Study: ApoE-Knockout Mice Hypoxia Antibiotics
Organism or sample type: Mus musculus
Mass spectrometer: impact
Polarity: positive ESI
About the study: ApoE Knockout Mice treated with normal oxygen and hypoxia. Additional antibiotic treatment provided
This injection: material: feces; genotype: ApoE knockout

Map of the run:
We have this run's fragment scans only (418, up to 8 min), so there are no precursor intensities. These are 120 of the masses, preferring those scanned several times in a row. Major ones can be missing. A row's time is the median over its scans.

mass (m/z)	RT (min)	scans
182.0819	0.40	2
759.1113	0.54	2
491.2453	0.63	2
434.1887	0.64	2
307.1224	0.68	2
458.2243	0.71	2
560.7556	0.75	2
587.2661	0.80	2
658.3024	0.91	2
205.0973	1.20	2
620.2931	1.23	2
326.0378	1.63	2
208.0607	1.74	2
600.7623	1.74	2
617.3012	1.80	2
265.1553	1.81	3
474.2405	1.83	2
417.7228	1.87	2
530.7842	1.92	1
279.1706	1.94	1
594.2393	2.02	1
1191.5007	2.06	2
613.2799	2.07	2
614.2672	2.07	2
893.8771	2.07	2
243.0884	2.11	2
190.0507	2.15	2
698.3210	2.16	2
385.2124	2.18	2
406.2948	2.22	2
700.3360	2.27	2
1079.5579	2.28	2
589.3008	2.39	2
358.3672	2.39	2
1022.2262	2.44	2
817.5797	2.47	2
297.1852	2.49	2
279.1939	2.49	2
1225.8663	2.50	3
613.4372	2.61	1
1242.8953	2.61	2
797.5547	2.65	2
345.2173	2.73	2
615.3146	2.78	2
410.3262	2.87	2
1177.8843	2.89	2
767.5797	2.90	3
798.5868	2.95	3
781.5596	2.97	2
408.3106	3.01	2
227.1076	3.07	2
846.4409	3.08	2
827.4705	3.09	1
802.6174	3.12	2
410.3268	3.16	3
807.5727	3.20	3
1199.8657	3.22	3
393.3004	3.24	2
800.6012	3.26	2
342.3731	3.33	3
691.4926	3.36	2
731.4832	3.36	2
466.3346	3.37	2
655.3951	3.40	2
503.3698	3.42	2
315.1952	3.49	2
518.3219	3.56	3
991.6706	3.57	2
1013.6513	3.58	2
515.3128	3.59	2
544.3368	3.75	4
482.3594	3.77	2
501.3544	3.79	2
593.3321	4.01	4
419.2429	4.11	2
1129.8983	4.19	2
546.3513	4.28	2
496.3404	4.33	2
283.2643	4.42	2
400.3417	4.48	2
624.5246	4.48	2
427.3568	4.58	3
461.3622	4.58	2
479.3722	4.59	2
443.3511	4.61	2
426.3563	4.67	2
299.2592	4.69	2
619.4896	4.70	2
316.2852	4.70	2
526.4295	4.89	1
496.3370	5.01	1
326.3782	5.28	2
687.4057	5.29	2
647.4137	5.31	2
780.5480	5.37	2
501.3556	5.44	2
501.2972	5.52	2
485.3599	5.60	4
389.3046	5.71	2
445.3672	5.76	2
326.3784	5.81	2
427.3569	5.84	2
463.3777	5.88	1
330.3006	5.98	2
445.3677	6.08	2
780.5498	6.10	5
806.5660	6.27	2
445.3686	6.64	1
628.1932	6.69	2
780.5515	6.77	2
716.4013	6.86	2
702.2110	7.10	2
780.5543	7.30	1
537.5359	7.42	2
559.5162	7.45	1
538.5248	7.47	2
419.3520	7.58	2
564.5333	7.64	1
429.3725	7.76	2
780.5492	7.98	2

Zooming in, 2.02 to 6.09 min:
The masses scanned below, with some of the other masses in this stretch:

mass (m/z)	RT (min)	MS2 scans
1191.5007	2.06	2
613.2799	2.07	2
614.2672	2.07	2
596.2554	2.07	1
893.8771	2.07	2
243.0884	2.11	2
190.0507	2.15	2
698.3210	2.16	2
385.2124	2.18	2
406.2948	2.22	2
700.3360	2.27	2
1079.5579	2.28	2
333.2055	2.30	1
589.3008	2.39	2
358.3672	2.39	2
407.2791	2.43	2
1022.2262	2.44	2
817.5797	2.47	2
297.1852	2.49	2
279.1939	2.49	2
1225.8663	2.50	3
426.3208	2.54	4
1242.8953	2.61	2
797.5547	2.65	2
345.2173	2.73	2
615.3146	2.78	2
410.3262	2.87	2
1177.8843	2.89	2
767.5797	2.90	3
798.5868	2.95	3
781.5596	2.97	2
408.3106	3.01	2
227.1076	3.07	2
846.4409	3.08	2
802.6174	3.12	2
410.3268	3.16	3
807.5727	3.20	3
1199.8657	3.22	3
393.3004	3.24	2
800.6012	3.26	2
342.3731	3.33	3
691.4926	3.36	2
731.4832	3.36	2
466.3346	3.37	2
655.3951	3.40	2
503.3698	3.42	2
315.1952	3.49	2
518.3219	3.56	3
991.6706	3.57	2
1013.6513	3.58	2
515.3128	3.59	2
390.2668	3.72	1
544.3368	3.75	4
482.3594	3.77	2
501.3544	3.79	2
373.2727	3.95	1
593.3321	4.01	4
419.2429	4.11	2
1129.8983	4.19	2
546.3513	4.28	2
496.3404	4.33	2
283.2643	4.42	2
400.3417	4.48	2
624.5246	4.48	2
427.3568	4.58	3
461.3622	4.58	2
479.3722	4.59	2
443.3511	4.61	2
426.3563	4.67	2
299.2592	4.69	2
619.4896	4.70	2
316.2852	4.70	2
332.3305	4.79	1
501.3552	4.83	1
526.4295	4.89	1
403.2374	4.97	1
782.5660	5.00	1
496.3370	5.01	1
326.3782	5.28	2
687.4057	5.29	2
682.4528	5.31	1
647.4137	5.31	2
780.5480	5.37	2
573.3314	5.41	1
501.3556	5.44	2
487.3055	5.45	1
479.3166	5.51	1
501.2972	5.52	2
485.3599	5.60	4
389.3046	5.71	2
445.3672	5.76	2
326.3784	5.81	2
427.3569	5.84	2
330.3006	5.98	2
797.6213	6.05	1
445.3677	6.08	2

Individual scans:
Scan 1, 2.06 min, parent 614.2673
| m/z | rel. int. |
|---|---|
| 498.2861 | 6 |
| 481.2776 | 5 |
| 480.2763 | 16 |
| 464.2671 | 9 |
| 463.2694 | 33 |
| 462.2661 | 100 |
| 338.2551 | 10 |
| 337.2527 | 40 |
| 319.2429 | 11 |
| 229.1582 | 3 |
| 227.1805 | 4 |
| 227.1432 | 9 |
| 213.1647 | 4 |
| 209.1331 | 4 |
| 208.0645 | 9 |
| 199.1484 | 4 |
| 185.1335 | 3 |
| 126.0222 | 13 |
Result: Ion formula probably C26H48NO11S2+. Another ion of the same compound would help confirm this.
Assigned peaks: 337.2527 C24H33O+; 319.2429 C24H31+; 227.1432 C16H19O+; 213.1647 C16H21+; 209.1331 C16H17+; 208.0645 C7H14NO4S+; 199.1484 C15H19+; 126.0222 C2H8NO3S+

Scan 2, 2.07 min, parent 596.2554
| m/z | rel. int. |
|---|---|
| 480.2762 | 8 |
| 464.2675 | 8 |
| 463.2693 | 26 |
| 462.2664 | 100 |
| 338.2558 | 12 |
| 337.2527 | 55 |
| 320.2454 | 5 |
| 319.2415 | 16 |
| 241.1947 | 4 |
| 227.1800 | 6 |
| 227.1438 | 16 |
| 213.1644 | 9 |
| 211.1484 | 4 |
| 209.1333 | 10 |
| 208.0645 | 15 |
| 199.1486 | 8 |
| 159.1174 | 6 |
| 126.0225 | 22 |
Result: [M+H]+ of C26H45NO10S2; a weak lead is 3-Sulfocholyltaurine, CC(CCC(=O)NCCS(=O)(=O)O)C1CCC2C3C(O)CC4CC(OS(=O)(=O)O)CCC4(C)C3CC(O)C12C or something close to it. Class: Steroids and steroid derivatives.
Assigned peaks: 337.2527 C24H33O+; 319.2415 C24H31+; 241.1947 C18H25+; 227.1800 C17H23+; 227.1438 C16H19O+; 213.1644 C16H21+; 209.1333 C16H17+; 208.0645 C7H14NO4S+; 199.1486 C15H19+; 159.1174 C12H15+; 126.0225 C2H8NO3S+
Ranked candidates for C26H45NO10S2 [M+H]+: 3-Sulfocholyltaurine, CC(CCC(=O)NCCS(=O)(=O)O)C1CCC2C3C(O)CC4CC(OS(=O)(=O)O)CCC4(C)C3CC(O)C12C 40%; CC(CCC(=O)NCCS(=O)(=O)O)C1CCC2C3C(OS(=O)(=O)O)CC4CC(O)CCC4(C)C3CC(O)C12C 13%; CC(CCC(=O)NCCS(=O)(=O)O)C1CCC2C3C(OS(=O)(=O)O)C(O)C4CC(O)CCC4(C)C3CCC12C 6%; other 41%

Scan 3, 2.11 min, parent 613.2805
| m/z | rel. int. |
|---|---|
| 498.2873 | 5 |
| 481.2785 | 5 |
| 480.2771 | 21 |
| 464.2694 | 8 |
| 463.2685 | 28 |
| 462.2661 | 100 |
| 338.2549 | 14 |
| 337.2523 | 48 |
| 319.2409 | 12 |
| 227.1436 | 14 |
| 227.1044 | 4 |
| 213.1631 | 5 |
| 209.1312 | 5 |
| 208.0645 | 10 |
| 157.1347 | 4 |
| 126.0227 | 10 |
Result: Elutes with scan 2, and the two masses fit one molecule, C26H45NO10S2, as [M+H]+ there and [M+NH4]+ here. [M+NH4]+ of C26H45NO10S2; a weak lead is 3-Sulfocholyltaurine, CC(CCC(=O)NCCS(=O)(=O)O)C1CCC2C3C(O)CC4CC(OS(=O)(=O)O)CCC4(C)C3CC(O)C12C or something close to it. Class: Steroids and steroid derivatives.
Assigned peaks: 227.1436 C16H19O+; 227.1044 C10H15N2O4+; 213.1631 C16H21+; 208.0645 C7H14NO4S+; 157.1347 C8H17N2O+; 126.0227 C2H8NO3S+
Ranked candidates for C26H45NO10S2 [M+NH4]+: 3-Sulfocholyltaurine, CC(CCC(=O)NCCS(=O)(=O)O)C1CCC2C3C(O)CC4CC(OS(=O)(=O)O)CCC4(C)C3CC(O)C12C 28%; CC(CCC(=O)NCCS(=O)(=O)O)C1CCC2C3C(OS(=O)(=O)O)CC4CC(O)CCC4(C)C3CC(O)C12C 14%; CC(CCC(=O)NCCS(=O)(=O)O)C1CCC2C3C(O)CC4CC(O)CCC4(C)C3CC(OS(=O)(=O)O)C12C (in silico) 3%; other 55%

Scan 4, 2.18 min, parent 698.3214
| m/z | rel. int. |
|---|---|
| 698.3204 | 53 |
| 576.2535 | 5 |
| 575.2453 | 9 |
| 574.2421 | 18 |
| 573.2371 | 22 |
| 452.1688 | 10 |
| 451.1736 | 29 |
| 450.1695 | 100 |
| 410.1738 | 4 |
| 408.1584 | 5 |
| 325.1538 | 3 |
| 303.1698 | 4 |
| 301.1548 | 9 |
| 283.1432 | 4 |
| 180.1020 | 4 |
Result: Ion C35H48N5O8S+, likely [M+H]+ of C35H47N5O8S; structure open.
Assigned peaks: 698.3204 C35H48N5O8S+ precursor; 180.1020 C10H14NO2+
Ranked candidates for C35H47N5O8S [M+H]+: C=CC1=C(C)C(Cc2[nH]c(Cc3[nH]c(CC4NC(=O)C(CC)=C4C)c(C)c3CCC(=O)O)c(CCC(=O)NCCS(=O)(=O)O)c2C)NC1=O (in silico) 15%; other 85%

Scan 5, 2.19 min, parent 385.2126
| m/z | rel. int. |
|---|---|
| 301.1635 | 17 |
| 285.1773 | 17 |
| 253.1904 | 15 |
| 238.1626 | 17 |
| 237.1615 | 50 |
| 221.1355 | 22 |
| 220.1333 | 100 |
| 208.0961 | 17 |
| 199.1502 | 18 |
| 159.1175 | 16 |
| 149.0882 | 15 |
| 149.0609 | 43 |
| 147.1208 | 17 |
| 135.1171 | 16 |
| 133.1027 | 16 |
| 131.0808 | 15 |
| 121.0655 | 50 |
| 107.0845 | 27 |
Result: Ion formula probably C22H29N2O4+.
Assigned peaks: 253.1904 C14H25N2O2+; 237.1615 C13H21N2O2+; 220.1333 C13H18NO2+; 208.0961 C11H14NO3+; 199.1502 C15H19+; 159.1175 C12H15+; 149.0609 C9H9O2+; 135.1171 C10H15+; 133.1027 C10H13+; 131.0808 C5H11N2O2+; 121.0655 C8H9O+; 107.0845 C8H11+

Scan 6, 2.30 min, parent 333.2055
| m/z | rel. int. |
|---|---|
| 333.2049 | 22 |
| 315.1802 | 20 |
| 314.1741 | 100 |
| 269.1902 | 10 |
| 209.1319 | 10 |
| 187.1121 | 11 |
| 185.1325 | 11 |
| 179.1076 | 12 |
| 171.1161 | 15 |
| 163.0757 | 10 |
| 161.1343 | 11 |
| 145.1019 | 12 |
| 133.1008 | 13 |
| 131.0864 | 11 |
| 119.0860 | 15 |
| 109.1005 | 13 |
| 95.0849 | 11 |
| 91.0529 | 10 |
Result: Ion C20H29O4+, likely [M+H]+ of C20H28O4; structure open.
Assigned peaks: 333.2049 C20H29O4+ precursor; 269.1902 C19H25O+ loss of CH2O2 + H2O; 187.1121 C13H15O+; 185.1325 C14H17+; 179.1076 C11H15O2+; 171.1161 C13H15+; 163.0757 C10H11O2+; 161.1343 C12H17+; 145.1019 C11H13+; 133.1008 C10H13+; 131.0864 C10H11+; 119.0860 C9H11+; 109.1005 C8H13+; 95.0849 C7H11+
Ranked candidates for C20H28O4 [M+H]+: CC(C)(O)c1ccc2c(c1)C(O)CC1C(C)(C(=O)O)CCCC21C 10%; other 90%

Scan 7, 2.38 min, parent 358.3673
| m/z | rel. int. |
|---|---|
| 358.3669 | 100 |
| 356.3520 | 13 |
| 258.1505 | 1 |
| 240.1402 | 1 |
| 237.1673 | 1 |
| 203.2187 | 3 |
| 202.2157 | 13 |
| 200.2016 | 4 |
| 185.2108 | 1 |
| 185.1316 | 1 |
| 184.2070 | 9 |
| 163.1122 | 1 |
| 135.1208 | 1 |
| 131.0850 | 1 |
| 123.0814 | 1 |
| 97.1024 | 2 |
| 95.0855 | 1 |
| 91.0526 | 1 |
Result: Ion formula probably C22H48NO2+.
Assigned peaks: 358.3669 C22H48NO2+ precursor; 202.2157 C12H28NO+; 200.2016 C12H26NO+; 184.2070 C12H26N+; 97.1024 C7H13+; 95.0855 C7H11+

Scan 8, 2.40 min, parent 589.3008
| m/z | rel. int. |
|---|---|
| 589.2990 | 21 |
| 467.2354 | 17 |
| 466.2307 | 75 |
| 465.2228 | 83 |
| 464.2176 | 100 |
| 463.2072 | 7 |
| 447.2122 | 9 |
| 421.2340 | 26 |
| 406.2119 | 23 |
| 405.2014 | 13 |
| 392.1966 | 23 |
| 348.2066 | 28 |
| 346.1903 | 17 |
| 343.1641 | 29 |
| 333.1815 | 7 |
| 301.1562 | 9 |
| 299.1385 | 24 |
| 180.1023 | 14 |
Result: Ion C33H41N4O6+, likely [M+H]+ of C33H40N4O6; structure open. Class: Tetrapyrroles and derivatives.
Assigned peaks: 589.2990 C33H41N4O6+ precursor; 466.2307 C26H32N3O5+; 464.2176 C26H30N3O5+; 421.2340 C22H33N2O6+; 406.2119 C24H28N3O3+; 405.2014 C21H29N2O6+; 392.1966 C23H26N3O3+; 348.2066 C22H26N3O+; 346.1903 C22H24N3O+; 333.1815 C18H25N2O4+; 301.1562 C17H21N2O3+; 180.1023 C10H14NO2+
Ranked candidates for C33H40N4O6 [M+H]+: CC=C1C(=CC2=NC(=Cc3[nH]c(CC4NC(=O)C(CC)=C4C)c(C)c3CCC(=O)O)C(CCC(=O)O)=C2C)NC(=O)C1C (in silico) 13%; other 87%

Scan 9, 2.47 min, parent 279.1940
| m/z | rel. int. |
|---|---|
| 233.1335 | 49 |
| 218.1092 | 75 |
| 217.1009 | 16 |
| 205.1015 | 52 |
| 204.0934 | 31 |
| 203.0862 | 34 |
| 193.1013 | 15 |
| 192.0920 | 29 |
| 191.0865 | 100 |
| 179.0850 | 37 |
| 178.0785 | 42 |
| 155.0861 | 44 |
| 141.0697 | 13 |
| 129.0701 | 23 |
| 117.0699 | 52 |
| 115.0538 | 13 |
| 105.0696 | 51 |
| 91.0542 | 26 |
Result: Formula: undetermined. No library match.

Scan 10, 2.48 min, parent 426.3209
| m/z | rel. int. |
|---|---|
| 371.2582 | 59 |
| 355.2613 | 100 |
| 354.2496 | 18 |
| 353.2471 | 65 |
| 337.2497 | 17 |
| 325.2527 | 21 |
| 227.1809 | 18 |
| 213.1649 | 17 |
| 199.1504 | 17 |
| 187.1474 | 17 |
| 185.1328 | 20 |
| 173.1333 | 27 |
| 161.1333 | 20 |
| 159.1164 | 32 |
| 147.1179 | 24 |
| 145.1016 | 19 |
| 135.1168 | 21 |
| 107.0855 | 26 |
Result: [M+NH4]+ of C24H40O5; probably cholic acid, CC(CCC(=O)O)C1CCC2C3C(O)CC4CC(O)CCC4(C)C3CC(O)C12C or a near isomer. Class: Steroids and steroid derivatives.
Assigned peaks: 355.2613 C24H35O2+; 325.2527 C23H33O+; 227.1809 C17H23+; 213.1649 C16H21+; 199.1504 C15H19+; 187.1474 C14H19+; 185.1328 C14H17+; 173.1333 C13H17+; 161.1333 C12H17+; 159.1164 C12H15+; 147.1179 C11H15+; 145.1016 C11H13+; 135.1168 C10H15+; 107.0855 C8H11+
Ranked candidates for C24H40O5 [M+NH4]+: cholic acid, CC(CCC(=O)O)C1CCC2C3C(O)CC4CC(O)CCC4(C)C3CC(O)C12C 20%; avicholic acid, CC(CCC(=O)O)C1C(O)CC2C3C(O)CC4CC(O)CCC4(C)C3CCC21C 13%; 3alpha,11beta,12beta-Trihydroxy-5beta-cholan-24-oic Acid, CC(CCC(=O)O)C1CCC2C3CCC4CC(O)CCC4(C)C3C(O)C(O)C12C 8%; CC(CCC(=O)O)C1CC(O)C2C3CCC4CC(O)CCC4(C)C3C(O)CC12C 7%; 3a,4b,12a-Trihydroxy-5b-cholanoic acid, CC(CCC(=O)O)C1CCC2C3CCC4C(O)C(O)CCC4(C)C3CC(O)C12C 6%; other 46%

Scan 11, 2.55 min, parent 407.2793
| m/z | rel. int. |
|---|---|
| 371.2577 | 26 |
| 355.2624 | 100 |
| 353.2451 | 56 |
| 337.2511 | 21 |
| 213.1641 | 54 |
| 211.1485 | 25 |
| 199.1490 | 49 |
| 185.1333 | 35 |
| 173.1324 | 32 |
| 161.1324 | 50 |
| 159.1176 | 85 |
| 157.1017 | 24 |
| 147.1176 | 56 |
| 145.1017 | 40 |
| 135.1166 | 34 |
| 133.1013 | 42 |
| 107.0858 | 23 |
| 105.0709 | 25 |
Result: Composition C24H39O5+; not identified further. Class: Steroids and steroid derivatives.
Assigned peaks: 371.2577 C24H35O3+ loss of 2 H2O; 213.1641 C16H21+; 211.1485 C16H19+; 199.1490 C15H19+; 185.1333 C14H17+; 173.1324 C13H17+; 161.1324 C12H17+; 159.1176 C12H15+; 157.1017 C12H13+; 147.1176 C11H15+; 145.1017 C11H13+; 135.1166 C10H15+; 133.1013 C10H13+; 107.0858 C8H11+; 105.0709 C8H9+

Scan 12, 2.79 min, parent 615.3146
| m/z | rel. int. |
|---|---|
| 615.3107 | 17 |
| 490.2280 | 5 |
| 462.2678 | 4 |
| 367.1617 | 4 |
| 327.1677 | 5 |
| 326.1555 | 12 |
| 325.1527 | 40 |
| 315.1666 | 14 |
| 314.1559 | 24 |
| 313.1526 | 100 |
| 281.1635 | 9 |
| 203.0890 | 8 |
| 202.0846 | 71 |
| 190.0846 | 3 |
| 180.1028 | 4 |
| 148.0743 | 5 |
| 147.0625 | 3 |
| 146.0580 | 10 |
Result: [M+Na]+ of C33H44N4O6; best candidate, uncertain: Urobilinogen, CCC1=C(C)C(Cc2[nH]c(Cc3[nH]c(CC4NC(=O)C(C)=C4CC)c(C)c3CCC(=O)O)c(CCC(=O)O)c2C)NC1=O. Class: Tetrapyrroles and derivatives.
Assigned peaks: 615.3107 C33H44N4NaO6+ precursor; 490.2280 C29H32NO6+; 202.0846 C10H13NNaO2+; 180.1028 C10H14NO2+; 148.0743 C7H11NNaO+; 146.0580 C7H9NNaO+
Ranked candidates for C33H44N4O6 [M+Na]+: Urobilinogen, CCC1=C(C)C(Cc2[nH]c(Cc3[nH]c(CC4NC(=O)C(C)=C4CC)c(C)c3CCC(=O)O)c(CCC(=O)O)c2C)NC1=O 56%; CCC1=C(C)C(Cc2[nH]c(Cc3[nH]c(CC4NC(=O)C(CC)=C4C)c(C)c3CCC(=O)O)c(CCC(=O)O)c2C)NC1=O 16%; other 28%

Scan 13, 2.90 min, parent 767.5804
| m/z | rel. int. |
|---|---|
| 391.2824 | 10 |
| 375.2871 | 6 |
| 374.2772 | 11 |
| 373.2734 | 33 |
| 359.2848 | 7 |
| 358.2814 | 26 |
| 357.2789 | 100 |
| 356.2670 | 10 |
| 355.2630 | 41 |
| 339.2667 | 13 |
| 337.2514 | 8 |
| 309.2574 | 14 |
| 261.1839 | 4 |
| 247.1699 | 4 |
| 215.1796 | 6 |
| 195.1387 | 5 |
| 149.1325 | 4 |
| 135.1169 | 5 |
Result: [M+H]+ of C48H78O7; a weak lead is CC(CCC(=O)OC1CCC2(C)C(C1)CC(O)C1C2CCC2(C)C(C(C)CCC(=O)O)CCC12)C1CCC2C3C(O)CC4CC(O)CCC4(C)C3CCC12C or something close to it. Class: Steroids and steroid derivatives.
Assigned peaks: 391.2824 C24H39O4+; 375.2871 C24H39O3+; 373.2734 C24H37O3+; 357.2789 C24H37O2+; 355.2630 C24H35O2+; 339.2667 C24H35O+; 337.2514 C24H33O+; 309.2574 C23H33+; 261.1839 C17H25O2+; 247.1699 C16H23O2+; 215.1796 C16H23+; 195.1387 C12H19O2+; 149.1325 C11H17+; 135.1169 C10H15+
Ranked candidates for C48H78O7 [M+H]+: CC(CCC(=O)OC1CCC2(C)C(CCC3C2CC(O)C2(C)C(C(C)CCC(=O)O)CCC32)C1)C1CCC2C3CCC4CC(O)CCC4(C)C3CC(O)C12C 10%; CC(CCC(=O)OC1CCC2(C)C(C1)CC(O)C1C2CCC2(C)C(C(C)CCC(=O)O)CCC12)C1CCC2C3C(O)CC4CC(O)CCC4(C)C3CCC12C 10%; CC(CCC(=O)O)C1CCC2C3C(O)CC4CC(OC(=O)CCC(C)C5CCC6C7CCC8CC(O)CCC8(C)C7CC(O)C56C)CCC4(C)C3CCC12C 4%; CC(CCC(=O)OC1CCC2(C)C(CCC3C2CC(O)C2(C)C(C(C)CCC(=O)O)CCC32)C1)C1CCC2C3C(O)CC4CC(O)CCC4(C)C3CCC12C 3%; other 73%

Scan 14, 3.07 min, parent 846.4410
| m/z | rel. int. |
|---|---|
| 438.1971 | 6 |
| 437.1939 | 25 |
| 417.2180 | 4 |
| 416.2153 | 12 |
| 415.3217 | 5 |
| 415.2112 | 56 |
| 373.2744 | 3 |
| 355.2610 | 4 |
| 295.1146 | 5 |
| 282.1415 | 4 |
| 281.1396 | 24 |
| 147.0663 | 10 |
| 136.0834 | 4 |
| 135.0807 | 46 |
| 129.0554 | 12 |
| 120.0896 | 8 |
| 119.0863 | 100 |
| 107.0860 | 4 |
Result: Ion formula probably C48H64NO12+. Another ion of the same compound would help confirm this.
Assigned peaks: 415.3217 C27H43O3+; 415.2112 C24H31O6+; 355.2610 C24H35O2+; 295.1146 C22H15O+; 281.1396 C15H21O5+; 147.0663 C6H11O4+; 135.0807 C9H11O+; 129.0554 C6H9O3+; 119.0863 C9H11+; 107.0860 C8H11+

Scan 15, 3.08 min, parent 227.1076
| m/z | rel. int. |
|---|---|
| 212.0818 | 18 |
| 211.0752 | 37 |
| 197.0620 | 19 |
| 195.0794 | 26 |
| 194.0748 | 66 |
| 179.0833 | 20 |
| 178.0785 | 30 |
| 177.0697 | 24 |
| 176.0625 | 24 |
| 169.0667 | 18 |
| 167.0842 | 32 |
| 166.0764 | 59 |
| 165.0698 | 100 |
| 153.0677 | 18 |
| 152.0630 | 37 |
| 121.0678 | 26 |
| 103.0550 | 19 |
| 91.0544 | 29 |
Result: [M+H]+ of C15H14O2; best candidate, uncertain: Pinosylvin methyl ether, COc1cc(O)cc(C=Cc2ccccc2)c1. Class: Stilbenes.
Assigned peaks: 211.0752 C14H11O2+ loss of CH4; 197.0620 C13H9O2+ loss of C2H6; 177.0697 C14H9+; 169.0667 C12H9O+ loss of C3H6O; 165.0698 C13H9+ loss of C2H6O2; 103.0550 C8H7+; 91.0544 C7H7+
Ranked candidates for C15H14O2 [M+H]+: Pinosylvin methyl ether, COc1cc(O)cc(C=Cc2ccccc2)c1 62%; 5-methoxy-2-[(E)-2-phenylethenyl]phenol, COc1ccc(C=Cc2ccccc2)c(O)c1 6%; other 32%

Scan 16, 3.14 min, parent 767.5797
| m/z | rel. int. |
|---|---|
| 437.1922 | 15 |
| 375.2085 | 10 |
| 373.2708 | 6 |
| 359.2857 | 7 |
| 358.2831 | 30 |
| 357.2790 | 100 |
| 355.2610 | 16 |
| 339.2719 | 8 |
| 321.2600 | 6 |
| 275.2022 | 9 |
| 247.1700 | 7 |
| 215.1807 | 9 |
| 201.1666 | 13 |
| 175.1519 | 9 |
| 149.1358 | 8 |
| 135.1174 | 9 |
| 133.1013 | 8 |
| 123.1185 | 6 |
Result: [M+H]+ of C48H78O7; a weak lead is CC(CCC(=O)OC1CCC2(C)C(C1)CC(O)C1C2CCC2(C)C(C(C)CCC(=O)O)CCC12)C1CCC2C3C(O)CC4CC(O)CCC4(C)C3CCC12C or something close to it. Class: Steroids and steroid derivatives.
Assigned peaks: 375.2085 C29H27+; 357.2790 C24H37O2+; 355.2610 C24H35O2+; 339.2719 C24H35O+; 321.2600 C24H33+; 275.2022 C18H27O2+; 247.1700 C16H23O2+; 215.1807 C16H23+; 135.1174 C10H15+; 133.1013 C10H13+; 123.1185 C9H15+

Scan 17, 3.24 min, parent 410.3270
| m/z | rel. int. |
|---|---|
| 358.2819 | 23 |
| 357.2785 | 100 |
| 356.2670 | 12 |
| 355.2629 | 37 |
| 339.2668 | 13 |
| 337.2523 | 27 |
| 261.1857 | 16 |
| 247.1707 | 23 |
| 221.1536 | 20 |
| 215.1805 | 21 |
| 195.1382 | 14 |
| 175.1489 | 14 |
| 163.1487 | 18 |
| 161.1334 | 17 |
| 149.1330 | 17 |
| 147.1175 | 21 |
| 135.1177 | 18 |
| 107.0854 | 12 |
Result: Composition C24H44NO4+; not identified further. Class: Steroids and steroid derivatives.
Assigned peaks: 357.2785 C24H37O2+ loss of 2 H2O + NH3; 339.2668 C24H35O+; 221.1536 C14H21O2+; 215.1805 C16H23+; 195.1382 C12H19O2+; 175.1489 C13H19+; 163.1487 C12H19+; 161.1334 C12H17+; 149.1330 C11H17+; 147.1175 C11H15+; 135.1177 C10H15+; 107.0854 C8H11+
Ranked candidates for C24H40O4 [M+NH4]+: Deoxycholic acid, CC(CCC(=O)O)C1CCC2C3CCC4CC(O)CCC4(C)C3CC(O)C12C 7%; Hyodeoxycholic acid, CC(CCC(=O)O)C1CCC2C3CC(O)C4CC(O)CCC4(C)C3CCC12C 5%; other 88%

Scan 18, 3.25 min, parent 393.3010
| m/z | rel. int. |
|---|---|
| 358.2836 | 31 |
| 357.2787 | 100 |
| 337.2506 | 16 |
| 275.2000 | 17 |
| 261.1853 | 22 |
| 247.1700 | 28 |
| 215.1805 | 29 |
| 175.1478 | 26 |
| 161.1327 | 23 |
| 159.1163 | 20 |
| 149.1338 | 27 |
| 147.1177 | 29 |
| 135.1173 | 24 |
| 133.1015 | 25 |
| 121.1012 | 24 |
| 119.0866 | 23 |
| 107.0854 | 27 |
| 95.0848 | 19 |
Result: [M+H]+ of C24H40O4; a weak lead is Deoxycholic acid, CC(CCC(=O)O)C1CCC2C3CCC4CC(O)CCC4(C)C3CC(O)C12C or something close to it. Class: Steroids and steroid derivatives.
Assigned peaks: 357.2787 C24H37O2+ loss of 2 H2O; 275.2000 C18H27O2+; 261.1853 C17H25O2+; 247.1700 C16H23O2+; 215.1805 C16H23+; 175.1478 C13H19+; 161.1327 C12H17+; 159.1163 C12H15+; 149.1338 C11H17+; 147.1177 C11H15+; 135.1173 C10H15+; 133.1015 C10H13+; 121.1012 C9H13+; 119.0866 C9H11+; 107.0854 C8H11+; 95.0848 C7H11+
Ranked candidates for C24H40O4 [M+H]+: Deoxycholic acid, CC(CCC(=O)O)C1CCC2C3CCC4CC(O)CCC4(C)C3CC(O)C12C 37%; Hyodeoxycholic acid, CC(CCC(=O)O)C1CCC2C3CC(O)C4CC(O)CCC4(C)C3CCC12C 11%; ChenoDeoxyCholic acid, CC(CCC(=O)O)C1CCC2C3C(O)CC4CC(O)CCC4(C)C3CCC12C 11%; CC(CCC(=O)O)C1CCC2C3CCC4CC(O)CCC4(C)C3C(O)CC12C 4%; other 37%

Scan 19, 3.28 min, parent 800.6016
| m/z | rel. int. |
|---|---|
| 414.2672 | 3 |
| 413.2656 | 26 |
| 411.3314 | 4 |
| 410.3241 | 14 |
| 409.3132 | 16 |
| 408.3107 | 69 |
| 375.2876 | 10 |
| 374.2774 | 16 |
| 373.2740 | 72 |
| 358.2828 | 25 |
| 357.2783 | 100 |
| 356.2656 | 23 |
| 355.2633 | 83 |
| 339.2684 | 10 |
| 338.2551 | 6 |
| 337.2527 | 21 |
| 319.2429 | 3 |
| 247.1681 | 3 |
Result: Ion formula probably C48H82NO8+.
Assigned peaks: 410.3241 C24H44NO4+; 408.3107 C24H42NO4+; 375.2876 C24H39O3+; 373.2740 C24H37O3+; 357.2783 C24H37O2+; 355.2633 C24H35O2+; 339.2684 C24H35O+; 337.2527 C24H33O+

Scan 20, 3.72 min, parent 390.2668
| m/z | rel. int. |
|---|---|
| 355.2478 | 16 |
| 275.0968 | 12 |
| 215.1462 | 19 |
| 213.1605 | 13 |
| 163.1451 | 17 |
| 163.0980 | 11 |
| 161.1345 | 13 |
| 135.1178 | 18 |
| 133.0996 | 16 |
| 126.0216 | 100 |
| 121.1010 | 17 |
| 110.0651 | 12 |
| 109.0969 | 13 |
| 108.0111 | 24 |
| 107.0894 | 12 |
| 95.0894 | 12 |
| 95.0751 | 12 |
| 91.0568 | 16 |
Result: Likely the lipid FA 18:1 amide of taurine (C20H39NO4S, [M+H]+).
Assigned peaks: 215.1462 C12H23OS+; 163.0980 C7H15O4+; 135.1178 C10H15+; 126.0216 C2H8NO3S+; 121.1010 C9H13+; 108.0111 C2H6NO2S+; 91.0568 C4H11S+

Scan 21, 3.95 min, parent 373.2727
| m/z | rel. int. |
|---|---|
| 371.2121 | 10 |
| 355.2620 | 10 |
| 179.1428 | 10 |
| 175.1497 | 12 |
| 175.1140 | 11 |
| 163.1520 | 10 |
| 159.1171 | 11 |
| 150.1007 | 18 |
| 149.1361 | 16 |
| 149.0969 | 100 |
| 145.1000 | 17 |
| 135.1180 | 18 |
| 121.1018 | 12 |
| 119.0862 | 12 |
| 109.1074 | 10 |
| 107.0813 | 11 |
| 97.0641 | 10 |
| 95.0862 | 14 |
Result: Ion formula probably C24H37O3+.
Assigned peaks: 355.2620 C24H35O2+ loss of H2O; 179.1428 C12H19O+; 175.1497 C13H19+; 159.1171 C12H15+; 149.0969 C10H13O+; 135.1180 C10H15+; 121.1018 C9H13+; 119.0862 C9H11+; 97.0641 C6H9O+; 95.0862 C7H11+

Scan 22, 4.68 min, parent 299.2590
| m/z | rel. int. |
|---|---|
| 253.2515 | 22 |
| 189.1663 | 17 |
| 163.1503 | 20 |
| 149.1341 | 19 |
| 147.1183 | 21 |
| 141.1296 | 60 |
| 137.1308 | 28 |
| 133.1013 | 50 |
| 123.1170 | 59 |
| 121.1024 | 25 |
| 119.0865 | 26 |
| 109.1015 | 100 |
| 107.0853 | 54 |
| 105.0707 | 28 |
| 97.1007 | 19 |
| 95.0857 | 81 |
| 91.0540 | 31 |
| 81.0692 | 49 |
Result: [M+H]+ of C18H34O3; best candidate, uncertain: 10-Oxooctadecanoic acid, CCCCCCCCC(=O)CCCCCCCCC(=O)O.
Assigned peaks: 253.2515 C17H33O+ loss of CH2O2; 149.1341 C11H17+; 147.1183 C11H15+; 133.1013 C10H13+; 123.1170 C9H15+; 121.1024 C9H13+; 119.0865 C9H11+; 109.1015 C8H13+; 107.0853 C8H11+; 105.0707 C8H9+; 97.1007 C7H13+; 95.0857 C7H11+; 91.0540 C7H7+; 81.0692 C6H9+
Ranked candidates for C18H34O3 [M+H]+: 10-Oxooctadecanoic acid, CCCCCCCCC(=O)CCCCCCCCC(=O)O 60%; FA 18:1+1O, CCCCCCCCC1OC1CCCCCCCC(=O)O 4%; other 36%

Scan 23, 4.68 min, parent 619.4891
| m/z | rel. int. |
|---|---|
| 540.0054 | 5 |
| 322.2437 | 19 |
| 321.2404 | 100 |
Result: Elutes with scan 22, and the two masses fit one molecule, C18H34O3, as [M+H]+ there and [2M+Na]+ here. The ion is then C36H68NaO6+.

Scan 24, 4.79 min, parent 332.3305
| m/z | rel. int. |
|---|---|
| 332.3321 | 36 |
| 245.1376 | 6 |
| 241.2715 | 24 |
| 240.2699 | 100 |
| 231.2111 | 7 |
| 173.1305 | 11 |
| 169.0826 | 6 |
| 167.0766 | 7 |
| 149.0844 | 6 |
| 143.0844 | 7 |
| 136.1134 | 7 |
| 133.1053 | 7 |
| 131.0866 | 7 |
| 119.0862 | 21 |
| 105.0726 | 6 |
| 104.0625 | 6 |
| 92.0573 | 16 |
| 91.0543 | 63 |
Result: [M]+ of C23H42N; probably Benzyl-dimethyl-tetradecylammonium, CCCCCCCCCCCCCC[N+](C)(C)Cc1ccccc1 or a near isomer. Class: Benzene and substituted derivatives. This scan alone may not settle the call.
Assigned peaks: 332.3321 C23H42N+ precursor; 240.2699 C16H34N+ loss of C7H8; 231.2111 C17H27+; 136.1134 C9H14N+; 131.0866 C10H11+; 119.0862 C9H11+; 91.0543 C7H7+

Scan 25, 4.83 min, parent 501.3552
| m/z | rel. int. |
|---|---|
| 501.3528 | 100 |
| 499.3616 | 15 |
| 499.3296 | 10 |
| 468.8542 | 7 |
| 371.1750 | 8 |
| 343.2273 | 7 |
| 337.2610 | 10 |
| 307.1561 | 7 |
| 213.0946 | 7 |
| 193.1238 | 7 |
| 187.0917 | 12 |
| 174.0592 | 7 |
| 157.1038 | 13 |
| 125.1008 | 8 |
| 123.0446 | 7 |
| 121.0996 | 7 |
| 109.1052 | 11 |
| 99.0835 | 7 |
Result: Ion formula probably C29H50NaO5+. Another ion of the same compound would help confirm this.

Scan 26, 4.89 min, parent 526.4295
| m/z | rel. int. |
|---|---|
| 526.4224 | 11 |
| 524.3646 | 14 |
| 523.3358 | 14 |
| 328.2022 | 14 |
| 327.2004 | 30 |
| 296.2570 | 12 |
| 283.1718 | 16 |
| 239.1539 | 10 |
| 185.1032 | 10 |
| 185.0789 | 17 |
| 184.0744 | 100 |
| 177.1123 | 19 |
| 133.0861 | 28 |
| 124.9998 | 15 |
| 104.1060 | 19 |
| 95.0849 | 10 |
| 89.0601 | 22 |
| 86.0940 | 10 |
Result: By mass alone: 104.1060 C5H14NO+, 89.0601 C4H9O2+. Formula: undetermined. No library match.

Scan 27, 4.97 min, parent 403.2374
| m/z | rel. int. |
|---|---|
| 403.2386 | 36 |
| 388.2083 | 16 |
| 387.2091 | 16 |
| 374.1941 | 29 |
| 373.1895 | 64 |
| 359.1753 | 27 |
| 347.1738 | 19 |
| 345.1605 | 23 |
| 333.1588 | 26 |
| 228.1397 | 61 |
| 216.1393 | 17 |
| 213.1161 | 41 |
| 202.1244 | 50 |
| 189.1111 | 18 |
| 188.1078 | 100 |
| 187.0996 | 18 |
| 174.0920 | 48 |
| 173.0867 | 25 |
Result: Possibly a dimer of the ion at 202.1244. Neutral losses: C4H8 to 347.1738. Formula candidates: C26H31N2O2+, score 0.60. If C26H31N2O2+: assigned product ions: 387.2091 C25H27N2O2+, 373.1895 C24H25N2O2+, 359.1753 C23H23N2O2+, 347.1738 C22H23N2O2+, 345.1605 C22H21N2O2+, 333.1588 C21H21N2O2+, 228.1397 C15H18NO+, 216.1393 C14H18NO+, 202.1244 C13H16NO+, 188.1078 C12H14NO+, 174.0920 C11H12NO+. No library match.

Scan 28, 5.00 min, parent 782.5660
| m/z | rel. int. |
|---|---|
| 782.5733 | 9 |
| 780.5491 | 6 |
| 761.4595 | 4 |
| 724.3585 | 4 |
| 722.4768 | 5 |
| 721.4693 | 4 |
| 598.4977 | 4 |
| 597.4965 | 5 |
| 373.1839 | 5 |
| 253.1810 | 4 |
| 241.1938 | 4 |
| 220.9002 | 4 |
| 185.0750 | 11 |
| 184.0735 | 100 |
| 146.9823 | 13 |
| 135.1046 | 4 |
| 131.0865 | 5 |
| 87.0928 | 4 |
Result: Tentatively the lipid PC 36:4 (C44H80NO8P, [M+H]+).
Assigned peaks: 782.5733 C44H81NO8P+ precursor; 184.0735 C5H15NO4P+; 131.0865 C10H11+

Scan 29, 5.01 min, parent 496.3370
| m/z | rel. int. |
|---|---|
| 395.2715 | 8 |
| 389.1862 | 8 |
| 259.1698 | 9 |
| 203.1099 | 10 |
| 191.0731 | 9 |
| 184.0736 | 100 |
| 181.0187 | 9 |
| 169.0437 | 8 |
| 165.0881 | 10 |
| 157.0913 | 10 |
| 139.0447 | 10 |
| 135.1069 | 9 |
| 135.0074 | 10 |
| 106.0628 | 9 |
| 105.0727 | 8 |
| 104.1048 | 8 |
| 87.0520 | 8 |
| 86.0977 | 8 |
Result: Ion formula probably C24H51NO7P+. Class: Glycerophospholipids.
Assigned peaks: 395.2715 C23H40O3P+; 259.1698 C17H23O2+; 184.0736 C5H15NO4P+; 86.0977 C5H12N+

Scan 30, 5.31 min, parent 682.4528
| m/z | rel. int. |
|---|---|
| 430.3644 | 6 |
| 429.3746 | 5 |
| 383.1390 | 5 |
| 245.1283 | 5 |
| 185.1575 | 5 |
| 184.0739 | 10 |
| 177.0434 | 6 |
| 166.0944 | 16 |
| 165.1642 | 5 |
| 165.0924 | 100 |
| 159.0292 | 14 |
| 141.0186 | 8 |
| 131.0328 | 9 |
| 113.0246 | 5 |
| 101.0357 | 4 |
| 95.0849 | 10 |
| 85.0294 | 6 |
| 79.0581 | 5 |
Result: By mass alone: 113.0246 C5H5O3+, 85.0294 C4H5O2+. Formula: undetermined. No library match.

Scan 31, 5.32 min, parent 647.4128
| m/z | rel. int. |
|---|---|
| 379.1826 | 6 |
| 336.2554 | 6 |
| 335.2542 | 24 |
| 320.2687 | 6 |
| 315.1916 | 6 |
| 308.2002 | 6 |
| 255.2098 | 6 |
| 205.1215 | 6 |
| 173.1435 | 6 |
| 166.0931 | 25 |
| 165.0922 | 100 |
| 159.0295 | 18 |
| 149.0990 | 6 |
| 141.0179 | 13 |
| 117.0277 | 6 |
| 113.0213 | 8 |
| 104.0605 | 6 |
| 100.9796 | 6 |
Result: Ion formula probably C37H59O9+. This scan alone may not settle the call.
Assigned peaks: 255.2098 C19H27+; 205.1215 C13H17O2+; 165.0922 C10H13O2+; 159.0295 C6H7O5+; 141.0179 C6H5O4+
Ranked candidates for C37H58O9 [M+H]+: Cc1c(C)c2c(c(C)c1OC(=O)COC1=C(O)C(C(O)CO)OC1=O)CCC(C)(CCCC(C)CCCC(C)CCCC(C)C)O2 7%; Cc1c(C)c2c(c(C)c1OC(=O)COC1=C(O)C(=O)OC1C(O)CO)CCC(C)(CCCC(C)CCCC(C)CCCC(C)C)O2 3%; other 90%

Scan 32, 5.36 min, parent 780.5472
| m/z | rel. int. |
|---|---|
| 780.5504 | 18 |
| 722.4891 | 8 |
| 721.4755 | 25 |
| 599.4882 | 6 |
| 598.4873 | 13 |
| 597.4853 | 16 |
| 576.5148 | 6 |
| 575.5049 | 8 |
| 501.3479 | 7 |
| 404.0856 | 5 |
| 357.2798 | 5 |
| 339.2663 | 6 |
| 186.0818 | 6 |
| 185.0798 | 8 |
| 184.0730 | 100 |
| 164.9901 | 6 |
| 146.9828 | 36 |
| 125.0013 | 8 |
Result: Ion formula probably C42H80NNaO8P+. Class: Glycerophospholipids.
Assigned peaks: 780.5504 C42H80NNaO8P+ precursor; 721.4755 C39H71NaO8P+ loss of C3H9N; 146.9828 C2H5NaO4P+

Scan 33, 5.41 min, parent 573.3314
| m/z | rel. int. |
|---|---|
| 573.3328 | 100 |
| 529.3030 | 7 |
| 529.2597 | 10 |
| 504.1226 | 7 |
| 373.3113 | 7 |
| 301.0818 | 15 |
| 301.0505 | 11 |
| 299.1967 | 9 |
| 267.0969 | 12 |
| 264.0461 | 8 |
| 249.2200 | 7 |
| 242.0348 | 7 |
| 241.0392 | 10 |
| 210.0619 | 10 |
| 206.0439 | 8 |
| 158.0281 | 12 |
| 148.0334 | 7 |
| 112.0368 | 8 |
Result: Ion formula probably C28H55KO7P+. Another ion of the same compound would help confirm this.

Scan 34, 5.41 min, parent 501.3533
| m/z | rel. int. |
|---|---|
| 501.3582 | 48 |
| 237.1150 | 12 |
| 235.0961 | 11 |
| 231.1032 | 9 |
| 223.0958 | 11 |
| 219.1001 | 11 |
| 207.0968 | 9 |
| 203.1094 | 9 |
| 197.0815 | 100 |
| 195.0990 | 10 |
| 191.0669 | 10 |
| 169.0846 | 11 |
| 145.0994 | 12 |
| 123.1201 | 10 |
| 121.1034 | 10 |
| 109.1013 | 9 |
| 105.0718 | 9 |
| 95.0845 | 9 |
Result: Ion formula probably C32H47F2O2+. Much of the strong signal is not assigned to this ion.

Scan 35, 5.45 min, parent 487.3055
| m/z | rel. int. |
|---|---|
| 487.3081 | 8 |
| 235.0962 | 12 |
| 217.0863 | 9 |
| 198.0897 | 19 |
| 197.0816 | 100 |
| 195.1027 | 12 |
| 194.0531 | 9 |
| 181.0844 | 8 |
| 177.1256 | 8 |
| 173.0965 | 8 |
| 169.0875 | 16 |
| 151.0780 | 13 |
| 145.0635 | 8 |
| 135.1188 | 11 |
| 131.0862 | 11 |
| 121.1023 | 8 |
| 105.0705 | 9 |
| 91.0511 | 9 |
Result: Ion formula probably C29H43O6+.
Assigned peaks: 487.3081 C29H43O6+ precursor; 235.0962 C13H15O4+; 217.0863 C13H13O3+; 197.0816 C10H13O4+; 195.1027 C11H15O3+; 173.0965 C12H13O+; 169.0875 C9H13O3+; 131.0862 C10H11+; 121.1023 C9H13+; 105.0705 C8H9+

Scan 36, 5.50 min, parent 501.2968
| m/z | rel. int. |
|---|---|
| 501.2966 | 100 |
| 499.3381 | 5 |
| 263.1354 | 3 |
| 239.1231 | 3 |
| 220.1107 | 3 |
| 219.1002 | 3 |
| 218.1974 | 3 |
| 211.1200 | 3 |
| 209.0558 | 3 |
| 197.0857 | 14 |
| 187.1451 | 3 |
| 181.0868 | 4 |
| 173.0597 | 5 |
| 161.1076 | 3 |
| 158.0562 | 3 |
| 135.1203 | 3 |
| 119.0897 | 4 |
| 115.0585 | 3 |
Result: Ion formula probably C31H42NaO4+. Another ion of the same compound would help confirm this.

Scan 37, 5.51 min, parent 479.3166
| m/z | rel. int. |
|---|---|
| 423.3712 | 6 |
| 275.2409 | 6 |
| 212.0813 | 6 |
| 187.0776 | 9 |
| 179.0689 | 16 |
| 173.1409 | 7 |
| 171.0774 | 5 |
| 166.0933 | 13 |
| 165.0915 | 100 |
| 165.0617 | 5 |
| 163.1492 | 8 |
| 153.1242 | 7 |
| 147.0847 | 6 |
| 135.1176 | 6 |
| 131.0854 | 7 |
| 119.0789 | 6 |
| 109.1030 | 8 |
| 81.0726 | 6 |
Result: Ion formula probably C31H43O4+. This scan alone may not settle the call.
Assigned peaks: 165.0915 C10H13O2+; 163.1492 C12H19+; 135.1176 C10H15+; 131.0854 C10H11+

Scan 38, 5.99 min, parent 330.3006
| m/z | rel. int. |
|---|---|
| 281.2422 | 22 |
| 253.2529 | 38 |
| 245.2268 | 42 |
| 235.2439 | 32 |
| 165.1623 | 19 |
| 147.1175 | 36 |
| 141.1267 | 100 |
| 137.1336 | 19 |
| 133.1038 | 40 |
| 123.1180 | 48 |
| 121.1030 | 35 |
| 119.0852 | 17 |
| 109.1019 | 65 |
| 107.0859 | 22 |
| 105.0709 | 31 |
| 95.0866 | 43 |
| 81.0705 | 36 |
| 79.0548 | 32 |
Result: Ion C19H40NO3+, likely [M+NH4]+ of C19H36O3; structure open. Class: Fatty Acyls.
Assigned peaks: 253.2529 C17H33O+ loss of C2H7NO2; 245.2268 C18H29+; 235.2439 C17H31+; 147.1175 C11H15+; 141.1267 C9H17O+; 137.1336 C10H17+; 123.1180 C9H15+; 119.0852 C9H11+; 109.1019 C8H13+; 107.0859 C8H11+; 105.0709 C8H9+; 95.0866 C7H11+; 81.0705 C6H9+; 79.0548 C6H7+

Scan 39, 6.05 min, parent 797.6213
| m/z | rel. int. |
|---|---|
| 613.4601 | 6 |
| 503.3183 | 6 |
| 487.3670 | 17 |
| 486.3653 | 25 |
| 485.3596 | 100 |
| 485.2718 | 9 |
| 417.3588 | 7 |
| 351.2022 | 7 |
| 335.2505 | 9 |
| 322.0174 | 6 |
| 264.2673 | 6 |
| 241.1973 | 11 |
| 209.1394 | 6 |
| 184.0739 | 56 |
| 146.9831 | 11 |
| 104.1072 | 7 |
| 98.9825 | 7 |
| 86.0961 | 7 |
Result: By mass alone: 104.1072 C5H14NO+, 86.0961 C5H12N+. Formula: undetermined. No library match.

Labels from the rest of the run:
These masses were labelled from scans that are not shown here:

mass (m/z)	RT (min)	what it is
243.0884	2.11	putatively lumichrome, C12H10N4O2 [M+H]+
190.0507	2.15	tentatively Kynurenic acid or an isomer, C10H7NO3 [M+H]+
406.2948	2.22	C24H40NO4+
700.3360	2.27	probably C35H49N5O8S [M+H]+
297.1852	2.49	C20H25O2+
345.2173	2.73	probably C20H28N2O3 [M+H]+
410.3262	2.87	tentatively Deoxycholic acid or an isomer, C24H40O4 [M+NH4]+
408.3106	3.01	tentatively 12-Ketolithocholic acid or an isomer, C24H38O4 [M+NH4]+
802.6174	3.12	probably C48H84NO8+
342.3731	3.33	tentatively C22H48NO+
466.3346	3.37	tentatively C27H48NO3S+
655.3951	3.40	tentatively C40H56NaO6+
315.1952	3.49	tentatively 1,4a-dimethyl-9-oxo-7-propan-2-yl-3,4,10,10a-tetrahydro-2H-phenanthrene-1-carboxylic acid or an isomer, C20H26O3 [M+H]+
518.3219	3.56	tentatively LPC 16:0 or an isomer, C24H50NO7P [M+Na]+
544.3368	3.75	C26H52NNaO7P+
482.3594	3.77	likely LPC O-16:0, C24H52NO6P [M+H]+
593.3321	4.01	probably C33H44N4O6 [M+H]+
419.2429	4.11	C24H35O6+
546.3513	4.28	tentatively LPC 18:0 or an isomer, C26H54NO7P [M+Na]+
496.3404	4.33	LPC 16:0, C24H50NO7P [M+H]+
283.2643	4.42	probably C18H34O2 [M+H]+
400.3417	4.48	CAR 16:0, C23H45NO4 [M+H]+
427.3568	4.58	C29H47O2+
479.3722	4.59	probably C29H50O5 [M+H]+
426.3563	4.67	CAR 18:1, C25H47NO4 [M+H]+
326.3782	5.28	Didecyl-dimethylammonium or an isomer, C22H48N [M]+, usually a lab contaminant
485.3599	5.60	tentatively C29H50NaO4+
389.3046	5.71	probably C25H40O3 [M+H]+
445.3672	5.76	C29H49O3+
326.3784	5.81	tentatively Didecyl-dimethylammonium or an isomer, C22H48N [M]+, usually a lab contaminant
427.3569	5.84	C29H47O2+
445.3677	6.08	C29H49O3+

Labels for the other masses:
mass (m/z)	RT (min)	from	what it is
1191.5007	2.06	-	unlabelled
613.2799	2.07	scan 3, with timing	probably [M+NH4]+ of the molecule that gives 596.2554 (tentatively 3-Sulfocholyltaurine or an isomer)
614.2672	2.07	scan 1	tentatively C26H48NO11S2+
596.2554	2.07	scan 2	tentatively 3-Sulfocholyltaurine or an isomer, C26H45NO10S2 [M+H]+
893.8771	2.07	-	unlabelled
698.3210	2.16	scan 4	probably C35H47N5O8S [M+H]+
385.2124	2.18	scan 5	tentatively C22H29N2O4+
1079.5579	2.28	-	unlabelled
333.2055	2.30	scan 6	probably C20H28O4 [M+H]+
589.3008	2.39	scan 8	probably C33H40N4O6 [M+H]+
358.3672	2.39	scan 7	tentatively C22H48NO2+
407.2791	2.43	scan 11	C24H39O5+
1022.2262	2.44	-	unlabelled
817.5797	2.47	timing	probably [2M+H]+ of the molecule that gives 426.3208 (likely cholic acid or an isomer)
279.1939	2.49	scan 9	unlabelled
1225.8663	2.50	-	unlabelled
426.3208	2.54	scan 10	likely cholic acid or an isomer, C24H40O5 [M+NH4]+
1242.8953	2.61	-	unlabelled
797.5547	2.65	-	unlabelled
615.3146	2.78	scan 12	tentatively Urobilinogen, C33H44N4O6 [M+Na]+
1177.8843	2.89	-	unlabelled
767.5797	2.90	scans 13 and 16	tentatively CC(CCC(=O)OC1CCC2(C)C(C1)CC(O)C1C2CCC2(C)C(C(C)CCC(=O)O)CCC12)C1CCC2C3C(O)CC4CC(O)CCC4(C)C3CCC12C or an isomer, C48H78O7 [M+H]+
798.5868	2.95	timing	probably [2M+NH4]+ of the molecule that gives 408.3106 (tentatively 12-Ketolithocholic acid or an isomer)
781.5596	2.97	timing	probably [2M+H]+ of the molecule that gives 408.3106 (tentatively 12-Ketolithocholic acid or an isomer)
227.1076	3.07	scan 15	tentatively Pinosylvin methyl ether, C15H14O2 [M+H]+
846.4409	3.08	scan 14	tentatively C48H64NO12+
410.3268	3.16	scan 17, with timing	probably [M+NH4]+ of the molecule that gives 393.3004 (tentatively Deoxycholic acid or an isomer)
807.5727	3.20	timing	probably [2M+Na]+ of the molecule that gives 393.3004 (tentatively Deoxycholic acid or an isomer)
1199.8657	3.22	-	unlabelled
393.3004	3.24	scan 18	tentatively Deoxycholic acid or an isomer, C24H40O4 [M+H]+
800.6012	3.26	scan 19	tentatively C48H82NO8+
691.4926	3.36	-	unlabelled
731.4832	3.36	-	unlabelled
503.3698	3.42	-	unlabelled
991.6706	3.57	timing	probably [2M+H]+ of the molecule that gives 518.3219 (tentatively LPC 16:0 or an isomer)
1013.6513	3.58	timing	probably [2M+Na]+ of the molecule that gives 518.3219 (tentatively LPC 16:0 or an isomer)
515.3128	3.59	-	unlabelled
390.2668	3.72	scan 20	likely FA 18:1 amide of taurine, C20H39NO4S [M+H]+
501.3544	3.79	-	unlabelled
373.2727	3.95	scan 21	tentatively C24H37O3+
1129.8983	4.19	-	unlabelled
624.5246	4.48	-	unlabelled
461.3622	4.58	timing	probably [M+H-H2O]+ of the molecule that gives 479.3722 (C29H50O5)
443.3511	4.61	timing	probably [M+H-2H2O]+ of the molecule that gives 479.3722 (C29H50O5)
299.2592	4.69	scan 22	tentatively 10-Oxooctadecanoic acid, C18H34O3 [M+H]+
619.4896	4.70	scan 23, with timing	probably [2M+Na]+ of the molecule that gives 299.2592 (tentatively 10-Oxooctadecanoic acid)
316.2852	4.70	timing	probably [M+NH4]+ of the molecule that gives 299.2592 (tentatively 10-Oxooctadecanoic acid)
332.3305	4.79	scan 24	likely Benzyl-dimethyl-tetradecylammonium or an isomer, C23H42N [M]+, usually a lab contaminant
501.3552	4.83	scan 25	tentatively C29H50NaO5+
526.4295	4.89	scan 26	unlabelled
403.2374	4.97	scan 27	unlabelled
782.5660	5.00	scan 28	tentatively PC 36:4, C44H80NO8P [M+H]+
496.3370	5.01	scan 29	tentatively C24H51NO7P+
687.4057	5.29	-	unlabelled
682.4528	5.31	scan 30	unlabelled
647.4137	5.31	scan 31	tentatively C37H59O9+
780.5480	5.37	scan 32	tentatively C42H80NNaO8P+
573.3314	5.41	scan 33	tentatively C28H55KO7P+
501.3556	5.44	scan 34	tentatively C32H47F2O2+ (the spectrum may be mixed)
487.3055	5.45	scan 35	tentatively C29H43O6+
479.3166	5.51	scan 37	tentatively C31H43O4+
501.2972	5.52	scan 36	tentatively C31H42NaO4+
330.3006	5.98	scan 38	probably C19H36O3 [M+NH4]+
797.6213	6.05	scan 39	unlabelled

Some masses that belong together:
- At 2.07 min, 2 masses probably come from one molecule, tentatively 3-Sulfocholyltaurine or an isomer (C26H45NO10S2): 596.2554 [M+H]+ and 613.2799 [M+NH4]+.
- At 2.54 min, 2 masses probably come from one molecule, likely cholic acid or an isomer (C24H40O5): 426.3208 [M+NH4]+ and 817.5797 [2M+H]+.
- At 3.01 min, 3 masses probably come from one molecule, tentatively 12-Ketolithocholic acid or an isomer (C24H38O4): 408.3106 [M+NH4]+, 781.5596 [2M+H]+ and 798.5868 [2M+NH4]+.
- At 3.24 min, 3 masses probably come from one molecule, tentatively Deoxycholic acid or an isomer (C24H40O4): 393.3004 [M+H]+, 410.3268 [M+NH4]+ and 807.5727 [2M+Na]+.
- At 3.56 min, 3 masses probably come from one molecule, tentatively LPC 16:0 or an isomer (C24H50NO7P): 518.3219 [M+Na]+, 991.6706 [2M+H]+ and 1013.6513 [2M+Na]+.
- At 4.59 min, 3 masses probably come from one molecule, C29H50O5: 479.3722 [M+H]+, 461.3622 [M+H-H2O]+ and 443.3511 [M+H-2H2O]+.
- At 4.69 min, 3 masses probably come from one molecule, tentatively 10-Oxooctadecanoic acid (C18H34O3): 299.2592 [M+H]+, 316.2852 [M+NH4]+ and 619.4896 [2M+Na]+.